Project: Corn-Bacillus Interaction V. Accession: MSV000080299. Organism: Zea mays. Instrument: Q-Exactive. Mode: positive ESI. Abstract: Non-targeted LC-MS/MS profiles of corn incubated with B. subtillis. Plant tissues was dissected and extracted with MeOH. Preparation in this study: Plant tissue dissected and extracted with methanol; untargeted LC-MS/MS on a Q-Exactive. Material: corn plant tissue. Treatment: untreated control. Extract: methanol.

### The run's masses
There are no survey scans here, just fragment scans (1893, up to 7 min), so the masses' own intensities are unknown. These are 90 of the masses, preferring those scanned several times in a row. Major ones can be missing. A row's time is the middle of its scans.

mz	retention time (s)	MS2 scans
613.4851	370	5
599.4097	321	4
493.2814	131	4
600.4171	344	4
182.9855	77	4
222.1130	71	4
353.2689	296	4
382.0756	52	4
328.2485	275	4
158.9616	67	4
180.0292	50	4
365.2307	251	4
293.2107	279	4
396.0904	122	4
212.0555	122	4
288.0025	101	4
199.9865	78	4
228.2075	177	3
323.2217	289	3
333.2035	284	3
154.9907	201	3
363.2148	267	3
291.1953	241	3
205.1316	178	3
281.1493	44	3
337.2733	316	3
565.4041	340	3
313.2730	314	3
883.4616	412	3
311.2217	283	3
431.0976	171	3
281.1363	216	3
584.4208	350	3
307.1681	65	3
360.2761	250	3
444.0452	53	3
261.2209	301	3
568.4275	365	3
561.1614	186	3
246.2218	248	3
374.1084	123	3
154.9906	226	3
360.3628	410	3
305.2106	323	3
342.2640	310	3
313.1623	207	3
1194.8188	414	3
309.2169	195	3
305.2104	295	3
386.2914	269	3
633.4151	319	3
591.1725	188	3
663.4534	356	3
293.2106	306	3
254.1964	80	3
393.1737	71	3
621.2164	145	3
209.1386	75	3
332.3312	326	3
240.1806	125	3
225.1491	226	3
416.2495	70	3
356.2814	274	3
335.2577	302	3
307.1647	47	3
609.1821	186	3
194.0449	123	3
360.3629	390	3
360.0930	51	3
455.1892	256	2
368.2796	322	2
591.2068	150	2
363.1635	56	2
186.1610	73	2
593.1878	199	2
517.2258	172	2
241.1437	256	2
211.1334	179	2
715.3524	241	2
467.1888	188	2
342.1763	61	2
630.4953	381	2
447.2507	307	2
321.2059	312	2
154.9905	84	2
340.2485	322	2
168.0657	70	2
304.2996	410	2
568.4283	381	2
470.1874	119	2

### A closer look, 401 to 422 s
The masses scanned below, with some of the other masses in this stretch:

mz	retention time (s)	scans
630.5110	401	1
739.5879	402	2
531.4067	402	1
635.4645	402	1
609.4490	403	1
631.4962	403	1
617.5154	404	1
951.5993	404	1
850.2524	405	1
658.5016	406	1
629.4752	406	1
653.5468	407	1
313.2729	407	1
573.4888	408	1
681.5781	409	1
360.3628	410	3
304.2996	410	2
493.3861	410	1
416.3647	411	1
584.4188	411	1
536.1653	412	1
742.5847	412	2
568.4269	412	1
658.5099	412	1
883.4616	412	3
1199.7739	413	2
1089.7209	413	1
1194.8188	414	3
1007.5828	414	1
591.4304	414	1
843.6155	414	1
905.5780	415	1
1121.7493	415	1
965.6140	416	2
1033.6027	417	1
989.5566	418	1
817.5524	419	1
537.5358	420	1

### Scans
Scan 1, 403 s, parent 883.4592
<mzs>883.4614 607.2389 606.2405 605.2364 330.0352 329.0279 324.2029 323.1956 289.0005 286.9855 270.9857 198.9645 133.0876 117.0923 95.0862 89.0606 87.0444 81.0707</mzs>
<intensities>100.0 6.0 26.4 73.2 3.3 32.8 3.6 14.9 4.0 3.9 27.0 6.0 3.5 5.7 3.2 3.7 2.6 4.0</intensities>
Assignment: By mass alone: 89.0606 C4H9O2+, 81.0707 C6H9+.

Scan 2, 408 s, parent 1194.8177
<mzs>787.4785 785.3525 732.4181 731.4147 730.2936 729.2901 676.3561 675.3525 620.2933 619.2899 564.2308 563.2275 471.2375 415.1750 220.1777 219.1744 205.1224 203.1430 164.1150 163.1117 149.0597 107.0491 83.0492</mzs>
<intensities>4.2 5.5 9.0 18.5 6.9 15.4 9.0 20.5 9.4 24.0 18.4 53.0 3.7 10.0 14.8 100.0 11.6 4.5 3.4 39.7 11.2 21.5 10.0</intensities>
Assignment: Likely Antioxidant 1010, CC(C)(C)c1cc(CCC(=O)OCC(COC(=O)CCc2cc(C(C)(C)C)c(O)c(C(C)(C)C)c2)(COC(=O)CCc2cc(C(C)(C)C)c(O)c(C(C)(C)C)c2)COC(=O)CCc2cc(C(C)(C)C)c(O)c(C(C)(C)C)c2)cc(C(C)(C)C)c1O (C73H108O12, [M+NH4]+).
Structure candidates for C73H108O12 [M+NH4]+, most likely first: Antioxidant 1010, CC(C)(C)c1cc(CCC(=O)OCC(COC(=O)CCc2cc(C(C)(C)C)c(O)c(C(C)(C)C)c2)(COC(=O)CCc2cc(C(C)(C)C)c(O)c(C(C)(C)C)c2)COC(=O)CCc2cc(C(C)(C)C)c(O)c(C(C)(C)C)c2)cc(C(C)(C)C)c1O (84%); other (16%)
Fragment ions: 787.4785 C48H67O9+; 785.3525 C45H53O12+; 731.4147 C44H59O9+; 729.2901 C41H45O12+; 675.3525 C40H51O9+; 415.1750 C23H27O7+; 219.1744 C15H23O+ (*Cc1cc(C(C)(C)C)c(O)c(C(C)(C)C)c1); 205.1224 C13H17O2+; 203.1430 C14H19O+; 163.1117 C11H15O+; 149.0597 C9H9O2+; 107.0491 C7H7O+ hydroxybenzyl; 83.0492 C5H7O+

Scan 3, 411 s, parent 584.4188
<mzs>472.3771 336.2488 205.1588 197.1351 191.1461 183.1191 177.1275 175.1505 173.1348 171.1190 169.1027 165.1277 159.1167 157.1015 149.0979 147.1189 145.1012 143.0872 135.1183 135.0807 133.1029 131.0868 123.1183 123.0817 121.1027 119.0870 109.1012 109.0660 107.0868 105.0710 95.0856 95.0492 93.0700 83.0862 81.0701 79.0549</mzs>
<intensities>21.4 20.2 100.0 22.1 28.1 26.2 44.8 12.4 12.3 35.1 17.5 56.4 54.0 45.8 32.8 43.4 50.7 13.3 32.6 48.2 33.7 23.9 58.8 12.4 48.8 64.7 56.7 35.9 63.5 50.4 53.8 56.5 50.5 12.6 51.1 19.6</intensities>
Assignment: By mass alone: 165.1277 C11H17O+, 159.1167 C12H15+, 157.1015 C12H13+, 145.1012 C11H13+, 135.0807 C9H11O+, 109.1012 C8H13+, 95.0856 C7H11+, 95.0492 C6H7O+, 93.0700 C7H9+, 83.0862 C6H11+, 81.0701 C6H9+, 79.0549 C6H7+.

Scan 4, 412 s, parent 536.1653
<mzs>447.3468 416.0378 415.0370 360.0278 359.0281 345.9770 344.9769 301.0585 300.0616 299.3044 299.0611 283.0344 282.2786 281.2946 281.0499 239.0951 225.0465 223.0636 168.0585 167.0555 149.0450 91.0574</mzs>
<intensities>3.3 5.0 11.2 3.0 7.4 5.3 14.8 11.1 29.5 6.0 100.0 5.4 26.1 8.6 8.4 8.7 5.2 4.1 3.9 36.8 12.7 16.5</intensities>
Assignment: Reads as siloxane background ion.

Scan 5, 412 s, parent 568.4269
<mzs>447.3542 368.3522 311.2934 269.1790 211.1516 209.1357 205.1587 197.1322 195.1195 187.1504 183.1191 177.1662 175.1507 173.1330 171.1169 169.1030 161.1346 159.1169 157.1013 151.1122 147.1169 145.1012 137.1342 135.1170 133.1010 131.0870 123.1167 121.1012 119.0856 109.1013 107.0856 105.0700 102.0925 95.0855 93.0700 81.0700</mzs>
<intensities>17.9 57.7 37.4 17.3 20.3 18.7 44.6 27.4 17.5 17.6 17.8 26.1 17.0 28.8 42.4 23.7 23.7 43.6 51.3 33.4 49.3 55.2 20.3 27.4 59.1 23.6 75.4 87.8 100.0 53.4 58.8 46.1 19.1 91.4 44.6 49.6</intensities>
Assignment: By mass alone: 173.1330 C13H17+, 171.1169 C13H15+, 159.1169 C12H15+, 157.1013 C12H13+, 151.1122 C10H15O+, 147.1169 C11H15+, 145.1012 C11H13+, 135.1170 C10H15+, 133.1010 C10H13+, 123.1167 C9H15+, 121.1012 C9H13+, 119.0856 C9H11+, 109.1013 C8H13+, 107.0856 C8H11+, 105.0700 C8H9+, 95.0855 C7H11+, 93.0700 C7H9+, 81.0700 C6H9+. Tentative formulas, best first: C38H54N3O+ 0.09.

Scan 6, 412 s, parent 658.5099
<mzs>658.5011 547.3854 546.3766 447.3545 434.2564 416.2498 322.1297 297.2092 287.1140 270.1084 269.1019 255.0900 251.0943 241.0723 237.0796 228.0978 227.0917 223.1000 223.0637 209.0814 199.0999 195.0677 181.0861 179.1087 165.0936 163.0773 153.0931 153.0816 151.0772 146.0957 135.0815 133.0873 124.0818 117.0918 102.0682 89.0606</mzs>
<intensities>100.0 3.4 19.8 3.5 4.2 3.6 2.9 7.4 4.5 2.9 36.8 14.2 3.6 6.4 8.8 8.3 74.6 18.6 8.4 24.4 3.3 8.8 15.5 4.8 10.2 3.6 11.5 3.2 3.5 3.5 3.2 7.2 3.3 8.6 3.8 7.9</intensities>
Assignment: By mass alone: 117.0918 C6H13O2+, 89.0606 C4H9O2+.

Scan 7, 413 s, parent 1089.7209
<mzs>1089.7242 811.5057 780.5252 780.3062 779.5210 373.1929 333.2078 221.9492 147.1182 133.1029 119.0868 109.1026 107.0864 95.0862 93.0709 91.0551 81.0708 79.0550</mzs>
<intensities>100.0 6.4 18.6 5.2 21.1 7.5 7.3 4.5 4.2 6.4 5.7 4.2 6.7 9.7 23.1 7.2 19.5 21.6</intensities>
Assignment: By mass alone: 107.0864 C8H11+, 95.0862 C7H11+, 91.0551 C7H7+, 81.0708 C6H9+, 79.0550 C6H7+. Commonly read as 91.0551 (benzyl or tropylium), though other structures fit.

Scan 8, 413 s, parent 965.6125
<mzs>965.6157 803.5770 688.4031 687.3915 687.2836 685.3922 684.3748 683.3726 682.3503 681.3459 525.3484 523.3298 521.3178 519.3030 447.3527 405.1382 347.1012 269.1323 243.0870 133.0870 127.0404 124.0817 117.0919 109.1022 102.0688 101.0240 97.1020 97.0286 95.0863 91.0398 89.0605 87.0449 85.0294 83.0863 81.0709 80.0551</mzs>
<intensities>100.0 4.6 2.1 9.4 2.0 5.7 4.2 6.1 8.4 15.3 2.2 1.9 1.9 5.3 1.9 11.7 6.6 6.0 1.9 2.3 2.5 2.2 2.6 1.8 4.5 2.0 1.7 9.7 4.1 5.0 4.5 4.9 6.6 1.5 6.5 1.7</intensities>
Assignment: Ion formula probably C51H91NaO13P+. This scan alone may not settle the call.
Fragment ions: 965.6157 precursor; 683.3726 C30H61NaO13P+; 347.1012 C16H21NaO5P+; 269.1323 C21H17+; 243.0870 C11H15O6+; 117.0919 C6H13O2+; 109.1022 C8H13+; 101.0240 C4H5O3+; 97.1020 C7H13+; 97.0286 C5H5O2+; 95.0863 C7H11+; 91.0398 C3H7O3+; 87.0449 C4H7O2+; 85.0294 C4H5O2+; 83.0863 C6H11+; 81.0709 C6H9+

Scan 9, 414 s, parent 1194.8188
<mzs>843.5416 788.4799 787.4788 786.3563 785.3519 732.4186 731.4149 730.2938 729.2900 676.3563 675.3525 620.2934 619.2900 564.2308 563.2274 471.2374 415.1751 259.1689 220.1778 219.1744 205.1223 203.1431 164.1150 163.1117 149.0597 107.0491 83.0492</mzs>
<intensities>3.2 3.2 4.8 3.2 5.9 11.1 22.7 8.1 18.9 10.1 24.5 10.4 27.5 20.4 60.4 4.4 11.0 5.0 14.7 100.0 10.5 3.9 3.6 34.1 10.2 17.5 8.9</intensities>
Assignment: Likely Antioxidant 1010, CC(C)(C)c1cc(CCC(=O)OCC(COC(=O)CCc2cc(C(C)(C)C)c(O)c(C(C)(C)C)c2)(COC(=O)CCc2cc(C(C)(C)C)c(O)c(C(C)(C)C)c2)COC(=O)CCc2cc(C(C)(C)C)c(O)c(C(C)(C)C)c2)cc(C(C)(C)C)c1O (C73H108O12, [M+NH4]+).
Structure candidates for C73H108O12 [M+NH4]+, most likely first: Antioxidant 1010, CC(C)(C)c1cc(CCC(=O)OCC(COC(=O)CCc2cc(C(C)(C)C)c(O)c(C(C)(C)C)c2)(COC(=O)CCc2cc(C(C)(C)C)c(O)c(C(C)(C)C)c2)COC(=O)CCc2cc(C(C)(C)C)c(O)c(C(C)(C)C)c2)cc(C(C)(C)C)c1O (84%); other (16%)
Fragment ions: 787.4788 C48H67O9+; 785.3519 C45H53O12+; 731.4149 C44H59O9+; 729.2900 C41H45O12+; 675.3525 C40H51O9+; 471.2374 C27H35O7+; 415.1751 C23H27O7+; 259.1689 C17H23O2+; 219.1744 C15H23O+ (*Cc1cc(C(C)(C)C)c(O)c(C(C)(C)C)c1); 205.1223 C13H17O2+; 163.1117 C11H15O+; 149.0597 C9H9O2+; 107.0491 C7H7O+ hydroxybenzyl; 83.0492 C5H7O+

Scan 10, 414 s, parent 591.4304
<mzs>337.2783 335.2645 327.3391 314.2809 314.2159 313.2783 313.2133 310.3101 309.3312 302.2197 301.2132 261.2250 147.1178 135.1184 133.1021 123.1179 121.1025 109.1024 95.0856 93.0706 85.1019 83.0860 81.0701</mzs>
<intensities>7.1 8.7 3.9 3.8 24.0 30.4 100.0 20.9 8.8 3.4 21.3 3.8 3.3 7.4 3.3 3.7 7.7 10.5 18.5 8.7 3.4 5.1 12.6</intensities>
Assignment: By mass alone: 95.0856 C7H11+, 93.0706 C7H9+, 83.0860 C6H11+, 81.0701 C6H9+.

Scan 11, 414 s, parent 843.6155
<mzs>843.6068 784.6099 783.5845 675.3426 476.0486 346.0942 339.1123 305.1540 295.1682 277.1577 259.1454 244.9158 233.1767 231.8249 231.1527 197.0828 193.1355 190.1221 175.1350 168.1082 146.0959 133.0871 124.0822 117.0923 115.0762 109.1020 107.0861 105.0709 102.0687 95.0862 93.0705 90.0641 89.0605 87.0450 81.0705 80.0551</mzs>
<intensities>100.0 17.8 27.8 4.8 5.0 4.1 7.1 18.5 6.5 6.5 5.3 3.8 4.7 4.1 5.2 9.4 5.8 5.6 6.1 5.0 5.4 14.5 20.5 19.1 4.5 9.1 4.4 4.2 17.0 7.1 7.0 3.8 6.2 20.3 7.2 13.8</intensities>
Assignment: By mass alone: 146.0959 C10H12N+, 115.0762 C6H11O2+, 109.1020 C8H13+, 107.0861 C8H11+, 95.0862 C7H11+, 93.0705 C7H9+, 89.0605 C4H9O2+, 81.0705 C6H9+. Commonly read as 89.0605 (polyethylene glycol unit), though other structures fit.

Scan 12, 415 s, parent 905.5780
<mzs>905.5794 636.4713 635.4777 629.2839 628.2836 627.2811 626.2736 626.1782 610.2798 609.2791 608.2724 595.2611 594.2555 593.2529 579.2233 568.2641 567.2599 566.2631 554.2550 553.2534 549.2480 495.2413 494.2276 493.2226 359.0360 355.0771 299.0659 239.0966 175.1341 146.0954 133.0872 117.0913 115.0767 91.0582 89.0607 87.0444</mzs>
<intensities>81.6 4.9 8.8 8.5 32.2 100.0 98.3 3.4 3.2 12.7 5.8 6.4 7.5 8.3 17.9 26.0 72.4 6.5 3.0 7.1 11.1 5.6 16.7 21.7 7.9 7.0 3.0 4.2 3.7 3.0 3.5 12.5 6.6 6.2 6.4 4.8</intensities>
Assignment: Ion formula probably C55H77N4O7+.
Fragment ions: 905.5794 precursor; 627.2811 C35H39N4O7+; 626.2736 C35H38N4O7+•; 593.2529 C37H37O7+; 579.2233 C33H31N4O6+; 567.2599 C33H35N4O5+; 566.2631 C34H36N3O5+; 549.2480 C33H33N4O4+; 494.2276 C27H32N3O6+; 117.0913 C6H13O2+; 87.0444 C4H7O2+

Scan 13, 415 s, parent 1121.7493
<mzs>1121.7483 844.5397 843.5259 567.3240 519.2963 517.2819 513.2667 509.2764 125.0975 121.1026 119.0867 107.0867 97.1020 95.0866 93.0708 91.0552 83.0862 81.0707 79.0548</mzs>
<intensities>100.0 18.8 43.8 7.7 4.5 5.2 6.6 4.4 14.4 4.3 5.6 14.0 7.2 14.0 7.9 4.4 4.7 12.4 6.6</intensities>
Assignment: By mass alone: 97.1020 C7H13+, 93.0708 C7H9+, 83.0862 C6H11+, 81.0707 C6H9+, 79.0548 C6H7+.

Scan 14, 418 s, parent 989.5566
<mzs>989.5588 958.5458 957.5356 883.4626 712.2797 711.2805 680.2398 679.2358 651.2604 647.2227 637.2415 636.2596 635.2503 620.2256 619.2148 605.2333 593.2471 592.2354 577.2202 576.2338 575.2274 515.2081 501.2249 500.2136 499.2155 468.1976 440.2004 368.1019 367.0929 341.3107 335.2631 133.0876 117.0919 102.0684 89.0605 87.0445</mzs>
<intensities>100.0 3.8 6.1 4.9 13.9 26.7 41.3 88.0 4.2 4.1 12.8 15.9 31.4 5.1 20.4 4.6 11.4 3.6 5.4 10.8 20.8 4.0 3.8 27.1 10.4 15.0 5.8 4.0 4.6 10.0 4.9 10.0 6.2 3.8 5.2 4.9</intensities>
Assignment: By mass alone: 117.0919 C6H13O2+, 89.0605 C4H9O2+, 87.0445 C4H7O2+.

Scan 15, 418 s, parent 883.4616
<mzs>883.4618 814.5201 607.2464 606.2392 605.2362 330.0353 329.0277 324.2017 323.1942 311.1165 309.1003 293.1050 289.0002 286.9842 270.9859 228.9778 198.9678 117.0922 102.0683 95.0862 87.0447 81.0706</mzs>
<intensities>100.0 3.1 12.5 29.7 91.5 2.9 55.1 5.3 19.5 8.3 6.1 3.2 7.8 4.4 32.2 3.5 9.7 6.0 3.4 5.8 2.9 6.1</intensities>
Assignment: By mass alone: 95.0862 C7H11+, 81.0706 C6H9+.

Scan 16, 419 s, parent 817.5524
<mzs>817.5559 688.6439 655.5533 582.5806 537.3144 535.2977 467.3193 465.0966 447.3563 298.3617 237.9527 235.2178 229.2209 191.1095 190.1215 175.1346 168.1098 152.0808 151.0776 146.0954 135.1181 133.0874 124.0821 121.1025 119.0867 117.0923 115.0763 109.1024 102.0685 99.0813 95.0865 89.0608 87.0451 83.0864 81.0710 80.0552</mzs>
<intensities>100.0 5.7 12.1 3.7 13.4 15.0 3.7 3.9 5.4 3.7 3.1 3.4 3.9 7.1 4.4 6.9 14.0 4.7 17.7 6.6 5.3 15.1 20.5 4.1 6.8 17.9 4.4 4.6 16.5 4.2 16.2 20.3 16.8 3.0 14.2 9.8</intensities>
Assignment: By mass alone: 115.0763 C6H11O2+, 99.0813 C6H11O+, 83.0864 C6H11+.

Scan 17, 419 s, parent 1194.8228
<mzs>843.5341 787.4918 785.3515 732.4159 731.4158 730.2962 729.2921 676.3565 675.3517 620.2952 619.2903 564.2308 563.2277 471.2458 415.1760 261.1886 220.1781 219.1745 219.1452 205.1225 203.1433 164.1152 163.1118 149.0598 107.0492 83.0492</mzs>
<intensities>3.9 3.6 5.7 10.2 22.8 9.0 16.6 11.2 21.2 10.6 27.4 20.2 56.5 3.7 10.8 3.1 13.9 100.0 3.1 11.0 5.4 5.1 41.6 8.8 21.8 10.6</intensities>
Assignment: Likely Antioxidant 1010, CC(C)(C)c1cc(CCC(=O)OCC(COC(=O)CCc2cc(C(C)(C)C)c(O)c(C(C)(C)C)c2)(COC(=O)CCc2cc(C(C)(C)C)c(O)c(C(C)(C)C)c2)COC(=O)CCc2cc(C(C)(C)C)c(O)c(C(C)(C)C)c2)cc(C(C)(C)C)c1O (C73H108O12, [M+NH4]+).
Structure candidates for C73H108O12 [M+NH4]+, most likely first: Antioxidant 1010, CC(C)(C)c1cc(CCC(=O)OCC(COC(=O)CCc2cc(C(C)(C)C)c(O)c(C(C)(C)C)c2)(COC(=O)CCc2cc(C(C)(C)C)c(O)c(C(C)(C)C)c2)COC(=O)CCc2cc(C(C)(C)C)c(O)c(C(C)(C)C)c2)cc(C(C)(C)C)c1O (83%); other (17%)
Fragment ions: 785.3515 C45H53O12+; 731.4158 C44H59O9+; 729.2921 C41H45O12+; 675.3517 C40H51O9+; 415.1760 C23H27O7+; 219.1745 C15H23O+ (*Cc1cc(C(C)(C)C)c(O)c(C(C)(C)C)c1); 205.1225 C13H17O2+; 203.1433 C14H19O+; 163.1118 C11H15O+; 149.0598 C9H9O2+; 107.0492 C7H7O+ hydroxybenzyl; 83.0492 C5H7O+

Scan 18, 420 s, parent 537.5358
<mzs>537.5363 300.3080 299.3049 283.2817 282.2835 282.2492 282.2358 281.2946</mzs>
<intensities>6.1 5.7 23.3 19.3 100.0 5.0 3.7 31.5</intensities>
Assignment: The ion is C34H69N2O2+. This scan alone may not settle the call. Some main peaks are unassigned, so the spectrum may be mixed.

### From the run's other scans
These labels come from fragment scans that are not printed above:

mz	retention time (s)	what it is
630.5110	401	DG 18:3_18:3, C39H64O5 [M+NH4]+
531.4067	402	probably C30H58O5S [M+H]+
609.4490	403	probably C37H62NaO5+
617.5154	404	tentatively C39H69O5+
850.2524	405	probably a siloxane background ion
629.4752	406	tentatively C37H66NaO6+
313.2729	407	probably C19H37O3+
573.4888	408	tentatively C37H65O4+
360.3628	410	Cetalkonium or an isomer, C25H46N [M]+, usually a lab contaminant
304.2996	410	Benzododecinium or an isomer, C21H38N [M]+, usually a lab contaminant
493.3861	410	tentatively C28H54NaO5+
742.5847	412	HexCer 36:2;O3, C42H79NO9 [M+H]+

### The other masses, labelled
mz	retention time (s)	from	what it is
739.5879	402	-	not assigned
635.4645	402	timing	probably [M+Na]+ of the molecule that gives 630.5110 (DG 18:3_18:3)
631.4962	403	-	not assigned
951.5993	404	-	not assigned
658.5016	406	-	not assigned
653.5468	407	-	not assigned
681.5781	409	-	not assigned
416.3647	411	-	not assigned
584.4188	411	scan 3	not assigned
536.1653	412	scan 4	probably a siloxane background ion
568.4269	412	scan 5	not assigned
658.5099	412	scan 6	not assigned
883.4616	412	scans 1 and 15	not assigned
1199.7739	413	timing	probably [M+Na]+ of the molecule that gives 1194.8188 (likely Antioxidant 1010), usually a lab contaminant
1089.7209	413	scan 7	not assigned
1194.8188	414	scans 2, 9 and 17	likely Antioxidant 1010, C73H108O12 [M+NH4]+, usually a lab contaminant
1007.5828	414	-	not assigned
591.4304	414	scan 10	not assigned
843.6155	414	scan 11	not assigned
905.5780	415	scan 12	tentatively C55H77N4O7+
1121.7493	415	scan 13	not assigned
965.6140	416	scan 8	tentatively C51H91NaO13P+
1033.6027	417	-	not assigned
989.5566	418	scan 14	not assigned
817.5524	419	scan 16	not assigned
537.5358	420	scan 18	probably C34H69N2O2+ (the spectrum may be mixed)

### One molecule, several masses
- At 401 s, 2 masses probably come from one molecule, DG 18:3_18:3 (C39H64O5): 630.5110 [M+NH4]+ and 635.4645 [M+Na]+.
- At 414 s, 2 masses probably come from one molecule, likely Antioxidant 1010 (C73H108O12), usually a lab contaminant: 1194.8188 [M+NH4]+ and 1199.7739 [M+Na]+.